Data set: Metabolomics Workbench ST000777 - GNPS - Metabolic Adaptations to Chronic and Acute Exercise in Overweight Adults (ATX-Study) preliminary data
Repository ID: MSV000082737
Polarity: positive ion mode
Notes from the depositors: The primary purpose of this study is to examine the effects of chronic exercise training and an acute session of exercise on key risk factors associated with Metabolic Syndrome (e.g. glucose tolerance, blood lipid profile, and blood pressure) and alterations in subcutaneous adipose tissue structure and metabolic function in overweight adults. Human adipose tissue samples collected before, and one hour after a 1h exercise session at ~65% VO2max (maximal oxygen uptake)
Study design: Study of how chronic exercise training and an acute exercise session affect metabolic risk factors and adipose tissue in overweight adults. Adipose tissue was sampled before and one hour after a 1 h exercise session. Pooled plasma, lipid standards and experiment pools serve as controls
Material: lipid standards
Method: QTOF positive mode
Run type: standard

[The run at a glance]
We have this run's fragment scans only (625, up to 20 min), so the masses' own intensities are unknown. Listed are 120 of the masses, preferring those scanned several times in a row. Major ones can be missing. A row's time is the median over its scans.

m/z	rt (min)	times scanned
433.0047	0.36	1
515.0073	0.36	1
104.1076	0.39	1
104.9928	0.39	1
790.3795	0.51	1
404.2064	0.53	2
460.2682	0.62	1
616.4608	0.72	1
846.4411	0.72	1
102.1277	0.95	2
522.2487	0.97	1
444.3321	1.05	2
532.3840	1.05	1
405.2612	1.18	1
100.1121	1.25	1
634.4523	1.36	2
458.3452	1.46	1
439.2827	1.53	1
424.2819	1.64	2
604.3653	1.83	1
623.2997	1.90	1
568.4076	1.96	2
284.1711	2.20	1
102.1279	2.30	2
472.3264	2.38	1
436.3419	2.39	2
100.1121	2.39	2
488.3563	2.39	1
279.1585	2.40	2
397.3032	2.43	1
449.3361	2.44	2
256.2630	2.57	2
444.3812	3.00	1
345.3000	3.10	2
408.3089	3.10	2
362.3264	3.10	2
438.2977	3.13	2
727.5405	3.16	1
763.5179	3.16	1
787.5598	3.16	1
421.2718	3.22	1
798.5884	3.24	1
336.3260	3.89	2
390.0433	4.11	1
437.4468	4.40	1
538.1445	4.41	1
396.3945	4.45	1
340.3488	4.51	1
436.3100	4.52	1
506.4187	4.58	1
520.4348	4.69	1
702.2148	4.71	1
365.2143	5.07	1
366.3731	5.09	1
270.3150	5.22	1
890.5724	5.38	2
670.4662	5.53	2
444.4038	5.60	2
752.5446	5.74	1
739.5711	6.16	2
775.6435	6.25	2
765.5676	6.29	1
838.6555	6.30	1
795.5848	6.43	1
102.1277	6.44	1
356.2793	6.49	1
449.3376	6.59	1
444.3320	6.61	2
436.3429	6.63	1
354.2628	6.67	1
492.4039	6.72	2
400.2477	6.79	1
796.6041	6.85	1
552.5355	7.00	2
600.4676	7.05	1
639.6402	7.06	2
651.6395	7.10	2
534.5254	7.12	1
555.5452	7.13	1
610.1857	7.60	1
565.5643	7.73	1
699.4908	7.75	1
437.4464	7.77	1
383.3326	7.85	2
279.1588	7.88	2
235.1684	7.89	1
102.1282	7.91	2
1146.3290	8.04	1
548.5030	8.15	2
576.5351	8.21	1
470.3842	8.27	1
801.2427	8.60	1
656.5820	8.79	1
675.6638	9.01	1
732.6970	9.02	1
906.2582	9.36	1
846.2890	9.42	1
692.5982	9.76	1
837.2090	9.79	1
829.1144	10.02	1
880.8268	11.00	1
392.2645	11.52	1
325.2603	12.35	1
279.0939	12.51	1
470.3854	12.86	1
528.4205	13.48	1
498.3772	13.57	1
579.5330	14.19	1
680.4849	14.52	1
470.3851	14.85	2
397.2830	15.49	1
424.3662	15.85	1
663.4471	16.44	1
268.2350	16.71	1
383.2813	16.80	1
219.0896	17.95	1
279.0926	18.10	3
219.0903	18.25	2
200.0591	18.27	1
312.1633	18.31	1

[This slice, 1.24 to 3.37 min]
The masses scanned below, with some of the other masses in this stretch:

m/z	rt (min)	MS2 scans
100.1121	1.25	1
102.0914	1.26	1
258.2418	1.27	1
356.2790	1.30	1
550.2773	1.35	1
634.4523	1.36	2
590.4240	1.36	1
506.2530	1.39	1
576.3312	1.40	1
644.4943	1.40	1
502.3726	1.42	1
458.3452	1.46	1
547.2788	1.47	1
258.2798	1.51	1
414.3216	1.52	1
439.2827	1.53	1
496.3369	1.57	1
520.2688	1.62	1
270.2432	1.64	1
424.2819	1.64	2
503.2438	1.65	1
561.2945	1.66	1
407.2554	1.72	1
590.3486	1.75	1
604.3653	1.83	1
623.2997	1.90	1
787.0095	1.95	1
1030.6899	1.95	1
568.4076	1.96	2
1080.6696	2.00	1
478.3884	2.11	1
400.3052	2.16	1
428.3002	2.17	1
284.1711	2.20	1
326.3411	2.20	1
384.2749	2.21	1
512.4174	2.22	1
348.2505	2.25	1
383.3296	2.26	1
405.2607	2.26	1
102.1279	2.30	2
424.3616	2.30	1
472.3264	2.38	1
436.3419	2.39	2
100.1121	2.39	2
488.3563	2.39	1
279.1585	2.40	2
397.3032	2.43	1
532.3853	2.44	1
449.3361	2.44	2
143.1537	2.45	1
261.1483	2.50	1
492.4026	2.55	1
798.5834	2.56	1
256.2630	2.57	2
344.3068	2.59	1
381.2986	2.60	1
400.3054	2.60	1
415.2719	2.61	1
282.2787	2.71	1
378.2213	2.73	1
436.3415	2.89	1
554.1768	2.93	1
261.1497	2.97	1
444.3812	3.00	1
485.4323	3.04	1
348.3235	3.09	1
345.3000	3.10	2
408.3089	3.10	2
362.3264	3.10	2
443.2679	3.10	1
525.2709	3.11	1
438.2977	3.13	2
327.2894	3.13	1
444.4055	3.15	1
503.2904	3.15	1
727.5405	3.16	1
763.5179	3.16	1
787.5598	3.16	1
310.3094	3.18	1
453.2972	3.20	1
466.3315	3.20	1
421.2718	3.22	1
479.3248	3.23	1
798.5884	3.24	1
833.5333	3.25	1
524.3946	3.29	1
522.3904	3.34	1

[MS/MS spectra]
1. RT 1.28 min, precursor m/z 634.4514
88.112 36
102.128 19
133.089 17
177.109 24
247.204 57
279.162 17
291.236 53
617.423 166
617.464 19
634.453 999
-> The ion is C33H64NO10+. Likely class: Phenol ethers.
Peak formulas, by exact mass: m/z 634.453 precursor; m/z 617.423 C33H61O10+; m/z 247.204 C17H27O+

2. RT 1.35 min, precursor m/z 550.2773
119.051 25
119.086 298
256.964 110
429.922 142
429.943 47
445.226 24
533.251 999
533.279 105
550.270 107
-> Tentative composition C32H40NO7+.
Peak formulas, by exact mass: m/z 533.251 C32H37O7+; m/z 119.086 C9H11+

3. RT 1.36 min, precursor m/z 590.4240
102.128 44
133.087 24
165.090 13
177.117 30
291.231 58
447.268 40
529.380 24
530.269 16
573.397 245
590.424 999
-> Tentatively CCCCCCCCCc1ccc(OCCOCCOCCOCCOCCOCCOCCOCCO)cc1 (C31H56O9, [M+NH4]+). A better scan would help confirm this.
Chance of each structure for C31H56O9 [M+NH4]+: CCCCCCCCCc1ccc(OCCOCCOCCOCCOCCOCCOCCOCCO)cc1 (56%); CCCCC(CCCC)c1ccc(OCCOCCOCCOCCOCCOCCOCCOCCO)cc1 (3%); other (41%)
Peak formulas, by exact mass: m/z 590.424 precursor; m/z 573.397 C31H57O9+; m/z 291.231 C19H31O2+

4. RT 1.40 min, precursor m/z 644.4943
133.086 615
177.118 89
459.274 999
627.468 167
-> Tentative composition C32H70NO11+. A better scan would help confirm this.

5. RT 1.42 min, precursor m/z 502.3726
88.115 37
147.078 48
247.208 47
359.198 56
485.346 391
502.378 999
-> C27H52NO7+; most likely C27H48O7 as [M+NH4]+. No structure assigned. A better scan would help confirm this.
Chance of each structure for C27H48O7 [M+NH4]+: CCCCCCC(C)(C)c1ccc(OCCOCCOCCOCCOCCOCCO)cc1 (11%); CCCCCCCCCc1ccc(OCCOCCOCCOCCOCCOCCO)cc1 (10%); other (79%)
Peak formulas, by exact mass: m/z 502.378 precursor; m/z 485.346 C27H49O7+

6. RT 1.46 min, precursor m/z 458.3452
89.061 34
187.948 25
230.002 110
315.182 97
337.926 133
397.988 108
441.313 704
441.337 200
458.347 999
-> Tentative composition C25H48NO6+. A better scan would help confirm this.

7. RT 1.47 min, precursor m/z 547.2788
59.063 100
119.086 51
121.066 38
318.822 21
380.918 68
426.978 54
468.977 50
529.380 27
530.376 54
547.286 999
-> Small ions: 121.066 C8H9O+, 119.086 C9H11+.

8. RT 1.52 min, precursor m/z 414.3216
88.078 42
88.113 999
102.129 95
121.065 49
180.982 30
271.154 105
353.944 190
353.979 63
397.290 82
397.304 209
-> The ion is C23H44NO5+. A better scan would help confirm this.
Peak formulas, by exact mass: m/z 271.154 C14H23O5+; m/z 121.065 C8H9O+

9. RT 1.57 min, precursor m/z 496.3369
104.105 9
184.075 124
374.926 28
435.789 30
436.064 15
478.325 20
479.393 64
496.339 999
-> The ion is C24H51NO7P+.

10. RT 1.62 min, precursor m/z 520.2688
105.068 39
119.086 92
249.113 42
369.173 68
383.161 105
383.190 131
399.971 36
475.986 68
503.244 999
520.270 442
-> Tentative composition C31H38NO6+.
Peak formulas, by exact mass: m/z 520.270 precursor; m/z 503.244 C31H35O6+; m/z 249.113 C14H17O4+; m/z 119.086 C9H11+

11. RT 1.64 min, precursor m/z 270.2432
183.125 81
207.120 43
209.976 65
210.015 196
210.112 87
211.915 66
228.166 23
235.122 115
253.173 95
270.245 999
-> Tentative composition C16H32NO2+. A better scan would help confirm this.

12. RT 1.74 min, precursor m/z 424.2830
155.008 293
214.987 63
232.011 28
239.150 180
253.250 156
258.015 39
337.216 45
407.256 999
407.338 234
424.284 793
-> Precursor loses NH3 to 407.256. Formula candidates: C22H38N3O5+ 0.16.

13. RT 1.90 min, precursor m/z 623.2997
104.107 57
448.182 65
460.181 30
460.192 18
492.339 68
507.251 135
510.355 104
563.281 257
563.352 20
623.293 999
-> Precursor loses C2H4O2 to 563.281. Small ions: 104.107 C5H14NO+. Possible markers: 104.107 (choline).

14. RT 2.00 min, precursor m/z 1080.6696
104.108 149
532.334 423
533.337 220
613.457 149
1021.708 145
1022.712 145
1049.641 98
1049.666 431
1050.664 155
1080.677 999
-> Precursor loses CH2O to 1050.664. Small ions: 104.108 C5H14NO+. Possible markers: 104.108 (choline).

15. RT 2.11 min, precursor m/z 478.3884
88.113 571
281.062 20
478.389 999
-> Tentative composition C29H52NO4+. Likely class: Steroids and steroid derivatives.
Peak formulas, by exact mass: m/z 478.389 precursor; m/z 88.113 C5H14N+

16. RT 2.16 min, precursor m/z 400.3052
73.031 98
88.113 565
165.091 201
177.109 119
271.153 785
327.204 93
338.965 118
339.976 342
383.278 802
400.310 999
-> The ion is C22H42NO5+. Likely class: Benzene and substituted derivatives.
Peak formulas, by exact mass: m/z 400.310 precursor; m/z 383.278 C22H39O5+; m/z 271.153 C14H23O5+; m/z 165.091 C10H13O2+

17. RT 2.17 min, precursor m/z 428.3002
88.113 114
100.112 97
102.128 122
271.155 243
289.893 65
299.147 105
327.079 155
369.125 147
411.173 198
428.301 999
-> Small ions: 102.128 C6H16N+, 100.112 C6H14N+, 88.113 C5H14N+.

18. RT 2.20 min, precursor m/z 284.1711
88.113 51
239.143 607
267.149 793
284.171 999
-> Tentative composition C11H26NO7+. A better scan would help confirm this. Much of the strong signal is not assigned to this ion.

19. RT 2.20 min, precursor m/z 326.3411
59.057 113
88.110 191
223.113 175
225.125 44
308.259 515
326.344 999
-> Tentative composition C21H44NO+. A better scan would help confirm this.

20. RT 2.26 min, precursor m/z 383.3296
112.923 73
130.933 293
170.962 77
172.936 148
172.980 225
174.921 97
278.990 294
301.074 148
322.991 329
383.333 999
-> No annotation.

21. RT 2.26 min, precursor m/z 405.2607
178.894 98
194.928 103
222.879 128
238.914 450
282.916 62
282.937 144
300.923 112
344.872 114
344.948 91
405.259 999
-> Tentative composition C22H38NaO5+. Another ion of the same compound would help confirm this. Much of the strong signal is not assigned to this ion.

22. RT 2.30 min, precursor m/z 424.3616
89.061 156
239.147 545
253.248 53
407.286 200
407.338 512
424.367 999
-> Tentative composition C22H50NO6+. A better scan would help confirm this.

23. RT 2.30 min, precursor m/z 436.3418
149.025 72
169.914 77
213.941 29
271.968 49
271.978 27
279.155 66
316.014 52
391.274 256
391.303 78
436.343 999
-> Tentative composition C26H46NO4+.

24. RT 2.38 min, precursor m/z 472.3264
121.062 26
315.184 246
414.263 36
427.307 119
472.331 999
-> Tentative composition C25H46NO7+. A better scan would help confirm this.

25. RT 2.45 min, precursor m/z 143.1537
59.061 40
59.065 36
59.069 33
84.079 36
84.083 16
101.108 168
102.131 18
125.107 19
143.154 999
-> Tentative composition C8H19N2+. A better scan would help confirm this.
Chance of each structure for C8H18N2 [M+H]+: N,N'-di(propan-2-yl)ethene-1,2-diamine, CC(C)NC=CNC(C)C (9%); N,N'-di(propan-2-yl)ethanimidamide, CC(=NC(C)C)NC(C)C (5%); other (86%)
Peak formulas, by exact mass: m/z 143.154 precursor; m/z 101.108 C5H13N2+; m/z 59.061 C2H7N2+

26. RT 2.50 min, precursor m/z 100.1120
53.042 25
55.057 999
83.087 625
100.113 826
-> The ion is C6H14N+.

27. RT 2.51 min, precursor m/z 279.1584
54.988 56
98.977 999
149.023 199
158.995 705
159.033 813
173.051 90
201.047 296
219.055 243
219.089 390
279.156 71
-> Tentative composition C16H23O4+. Possibly formed in the source. Much of the strong signal is not assigned to this ion.

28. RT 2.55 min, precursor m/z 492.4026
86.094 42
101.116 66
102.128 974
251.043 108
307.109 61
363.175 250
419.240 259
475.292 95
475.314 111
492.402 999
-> Small ions: 102.128 C6H16N+. Formula candidates: C30H54NO4+ 0.08.

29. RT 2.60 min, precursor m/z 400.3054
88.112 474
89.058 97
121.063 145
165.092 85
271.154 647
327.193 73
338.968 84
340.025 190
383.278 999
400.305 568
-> The ion is C22H42NO5+. Likely class: Benzene and substituted derivatives.
Peak formulas, by exact mass: m/z 400.305 precursor; m/z 383.278 C22H39O5+; m/z 271.154 C14H23O5+; m/z 165.092 C10H13O2+

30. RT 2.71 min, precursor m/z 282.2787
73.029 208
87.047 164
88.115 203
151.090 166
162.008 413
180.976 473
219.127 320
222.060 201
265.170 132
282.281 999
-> Tentative composition C18H36NO+.

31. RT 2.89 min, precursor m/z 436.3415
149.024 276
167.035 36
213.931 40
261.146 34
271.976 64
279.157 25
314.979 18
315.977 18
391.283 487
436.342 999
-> Tentative composition C26H46NO4+. Likely class: Benzene and substituted derivatives. A better scan would help confirm this.
Peak formulas, by exact mass: m/z 436.342 precursor; m/z 391.283 C24H39O4+; m/z 167.035 C8H7O4+; m/z 149.024 C8H5O3+

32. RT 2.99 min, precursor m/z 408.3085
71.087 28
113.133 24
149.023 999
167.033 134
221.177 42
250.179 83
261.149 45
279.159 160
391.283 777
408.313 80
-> C24H42NO4+; most likely C24H38O4 as [M+NH4]+. No structure assigned. Likely class: Benzene and substituted derivatives.
Peak formulas, by exact mass: m/z 408.313 precursor; m/z 391.283 C24H39O4+; m/z 279.159 C16H23O4+; m/z 250.179 C15H24NO2+; m/z 167.033 C8H7O4+; m/z 149.023 C8H5O3+

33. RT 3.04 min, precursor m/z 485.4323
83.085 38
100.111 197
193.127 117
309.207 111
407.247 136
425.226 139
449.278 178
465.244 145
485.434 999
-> Small ions: 100.111 C6H14N+, 83.085 C6H11+.

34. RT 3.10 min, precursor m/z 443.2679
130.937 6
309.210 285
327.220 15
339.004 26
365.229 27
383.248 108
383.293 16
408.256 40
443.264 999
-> Precursor loses C2H4O2 to 383.248. Formula candidates: C29H35N2O2+ 0.39.

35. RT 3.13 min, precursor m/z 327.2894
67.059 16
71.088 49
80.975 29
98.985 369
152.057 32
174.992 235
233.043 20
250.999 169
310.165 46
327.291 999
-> Tentative composition C20H39O3+. The call may need more than this one scan.

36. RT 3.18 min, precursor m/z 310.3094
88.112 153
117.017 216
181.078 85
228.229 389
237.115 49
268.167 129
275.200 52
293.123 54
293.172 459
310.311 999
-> The ion is C20H40NO+. A better scan would help confirm this.

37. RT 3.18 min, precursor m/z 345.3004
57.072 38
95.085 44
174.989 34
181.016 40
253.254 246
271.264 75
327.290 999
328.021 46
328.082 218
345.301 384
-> C20H41O4+; most likely C20H40O4 as [M+H]+. No structure assigned. A better scan would help confirm this.
Peak formulas, by exact mass: m/z 345.301 precursor; m/z 327.290 C20H39O3+; m/z 271.264 C17H35O2+; m/z 253.254 C17H33O+; m/z 95.085 C7H11+

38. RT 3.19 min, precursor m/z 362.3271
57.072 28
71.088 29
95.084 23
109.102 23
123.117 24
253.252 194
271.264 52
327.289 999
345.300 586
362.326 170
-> Comes out with scan 37, and the two masses fit one molecule, C20H40O4, as [M+H]+ there and [M+NH4]+ here. Probably MG 17:0, C20H40O4, as [M+NH4]+.
Peak formulas, by exact mass: m/z 362.326 precursor; m/z 345.300 C20H41O4+; m/z 327.289 C20H39O3+; m/z 271.264 C17H35O2+; m/z 253.252 C17H33O+

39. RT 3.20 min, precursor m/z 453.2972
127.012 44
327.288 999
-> C22H46O7P+; most likely C22H45O7P as [M+H]+. No structure assigned. A better scan would help confirm this.
Chance of each structure for C22H45O7P [M+H]+: CCCCCCCCCCCCCCCCC(=O)OCC(O)COP(=O)(OC)OC (in silico) (11%); other (89%)
Peak formulas, by exact mass: m/z 327.288 C20H39O3+

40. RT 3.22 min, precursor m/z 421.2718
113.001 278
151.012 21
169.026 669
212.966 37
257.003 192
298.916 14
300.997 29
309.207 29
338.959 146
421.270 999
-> Formula candidates: C21H42O6P+ 0.19.

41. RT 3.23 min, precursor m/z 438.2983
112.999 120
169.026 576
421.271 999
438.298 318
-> Precursor loses NH3 to 421.271. Formula candidates: C21H45NO6P+ 0.66; C26H41NNaO3+ 0.09. Under C21H45NO6P+: fragment formulas: 421.271 C21H42O6P+, 169.026 C4H10O5P+, 112.999 CH6O4P+.

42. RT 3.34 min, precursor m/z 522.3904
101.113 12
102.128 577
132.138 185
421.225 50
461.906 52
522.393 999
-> Small ions: 132.138 C7H18NO+, 102.128 C6H16N+. Formula candidates: C27H57NO6P+ 0.39; C34H52NO3+ 0.11.

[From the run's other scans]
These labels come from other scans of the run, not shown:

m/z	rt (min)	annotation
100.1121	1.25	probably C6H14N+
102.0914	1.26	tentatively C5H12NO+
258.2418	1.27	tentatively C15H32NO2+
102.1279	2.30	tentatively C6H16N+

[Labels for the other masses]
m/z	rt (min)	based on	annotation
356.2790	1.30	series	probably a PEG-type polymer or detergent, in a series with steps of C2H4O
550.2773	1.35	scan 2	tentatively C32H40NO7+
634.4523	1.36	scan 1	C33H64NO10+
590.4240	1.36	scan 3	tentatively CCCCCCCCCc1ccc(OCCOCCOCCOCCOCCOCCOCCOCCO)cc1, C31H56O9 [M+NH4]+, usually a lab contaminant
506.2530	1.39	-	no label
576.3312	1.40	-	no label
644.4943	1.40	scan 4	tentatively C32H70NO11+
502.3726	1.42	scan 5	probably C27H48O7 [M+NH4]+
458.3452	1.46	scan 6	tentatively C25H48NO6+
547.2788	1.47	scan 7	no label
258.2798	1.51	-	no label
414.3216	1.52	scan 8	probably C23H44NO5+
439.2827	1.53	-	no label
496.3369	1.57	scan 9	probably C24H51NO7P+
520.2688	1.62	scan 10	tentatively C31H38NO6+
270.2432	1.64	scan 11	tentatively C16H32NO2+
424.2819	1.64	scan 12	no label
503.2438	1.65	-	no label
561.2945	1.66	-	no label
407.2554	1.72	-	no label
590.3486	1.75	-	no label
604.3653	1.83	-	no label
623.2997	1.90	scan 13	no label
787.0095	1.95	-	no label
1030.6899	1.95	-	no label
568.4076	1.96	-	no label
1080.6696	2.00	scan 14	no label
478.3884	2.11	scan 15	tentatively C29H52NO4+
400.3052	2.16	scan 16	C22H42NO5+
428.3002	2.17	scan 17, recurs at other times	no label (perhaps background, or a peak's tail)
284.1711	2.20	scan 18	tentatively C11H26NO7+ (the spectrum may be mixed)
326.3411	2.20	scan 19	tentatively C21H44NO+
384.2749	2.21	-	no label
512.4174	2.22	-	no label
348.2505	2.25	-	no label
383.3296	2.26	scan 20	no label
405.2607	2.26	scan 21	tentatively C22H38NaO5+ (the spectrum may be mixed)
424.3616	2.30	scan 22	tentatively C22H50NO6+
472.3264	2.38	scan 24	tentatively C25H46NO7+
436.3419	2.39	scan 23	tentatively C26H46NO4+
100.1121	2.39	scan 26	probably C6H14N+
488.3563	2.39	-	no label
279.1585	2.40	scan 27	tentatively C16H23O4+ (the spectrum may be mixed)
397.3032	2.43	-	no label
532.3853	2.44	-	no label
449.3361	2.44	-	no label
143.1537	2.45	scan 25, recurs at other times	tentatively C8H19N2+ (perhaps background, or a peak's tail)
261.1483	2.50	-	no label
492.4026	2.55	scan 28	no label
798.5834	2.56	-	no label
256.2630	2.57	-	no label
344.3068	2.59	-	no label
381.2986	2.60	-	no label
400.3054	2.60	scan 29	C22H42NO5+
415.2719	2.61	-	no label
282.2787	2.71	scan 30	tentatively C18H36NO+
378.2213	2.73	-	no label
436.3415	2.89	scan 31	tentatively C26H46NO4+
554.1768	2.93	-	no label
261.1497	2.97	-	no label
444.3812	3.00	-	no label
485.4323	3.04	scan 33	no label
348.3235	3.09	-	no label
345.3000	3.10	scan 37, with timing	probably [M+H]+ of the molecule that gives 362.3264 (likely MG 17:0)
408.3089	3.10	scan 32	probably C24H38O4 [M+NH4]+
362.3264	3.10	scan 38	likely MG 17:0, C20H40O4 [M+NH4]+
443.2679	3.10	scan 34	no label
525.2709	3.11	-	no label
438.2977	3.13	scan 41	no label
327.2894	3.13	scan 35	tentatively C20H39O3+
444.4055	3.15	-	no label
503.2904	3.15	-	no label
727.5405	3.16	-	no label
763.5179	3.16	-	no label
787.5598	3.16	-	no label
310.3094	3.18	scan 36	probably C20H40NO+
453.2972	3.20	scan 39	probably C22H45O7P [M+H]+
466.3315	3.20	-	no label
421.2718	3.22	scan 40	no label
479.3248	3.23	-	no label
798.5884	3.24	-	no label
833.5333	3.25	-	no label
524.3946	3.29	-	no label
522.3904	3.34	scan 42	no label

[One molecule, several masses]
- At 3.10 min, 2 masses probably come from one molecule, likely MG 17:0 (C20H40O4): 362.3264 [M+NH4]+ and 345.3000 [M+H]+.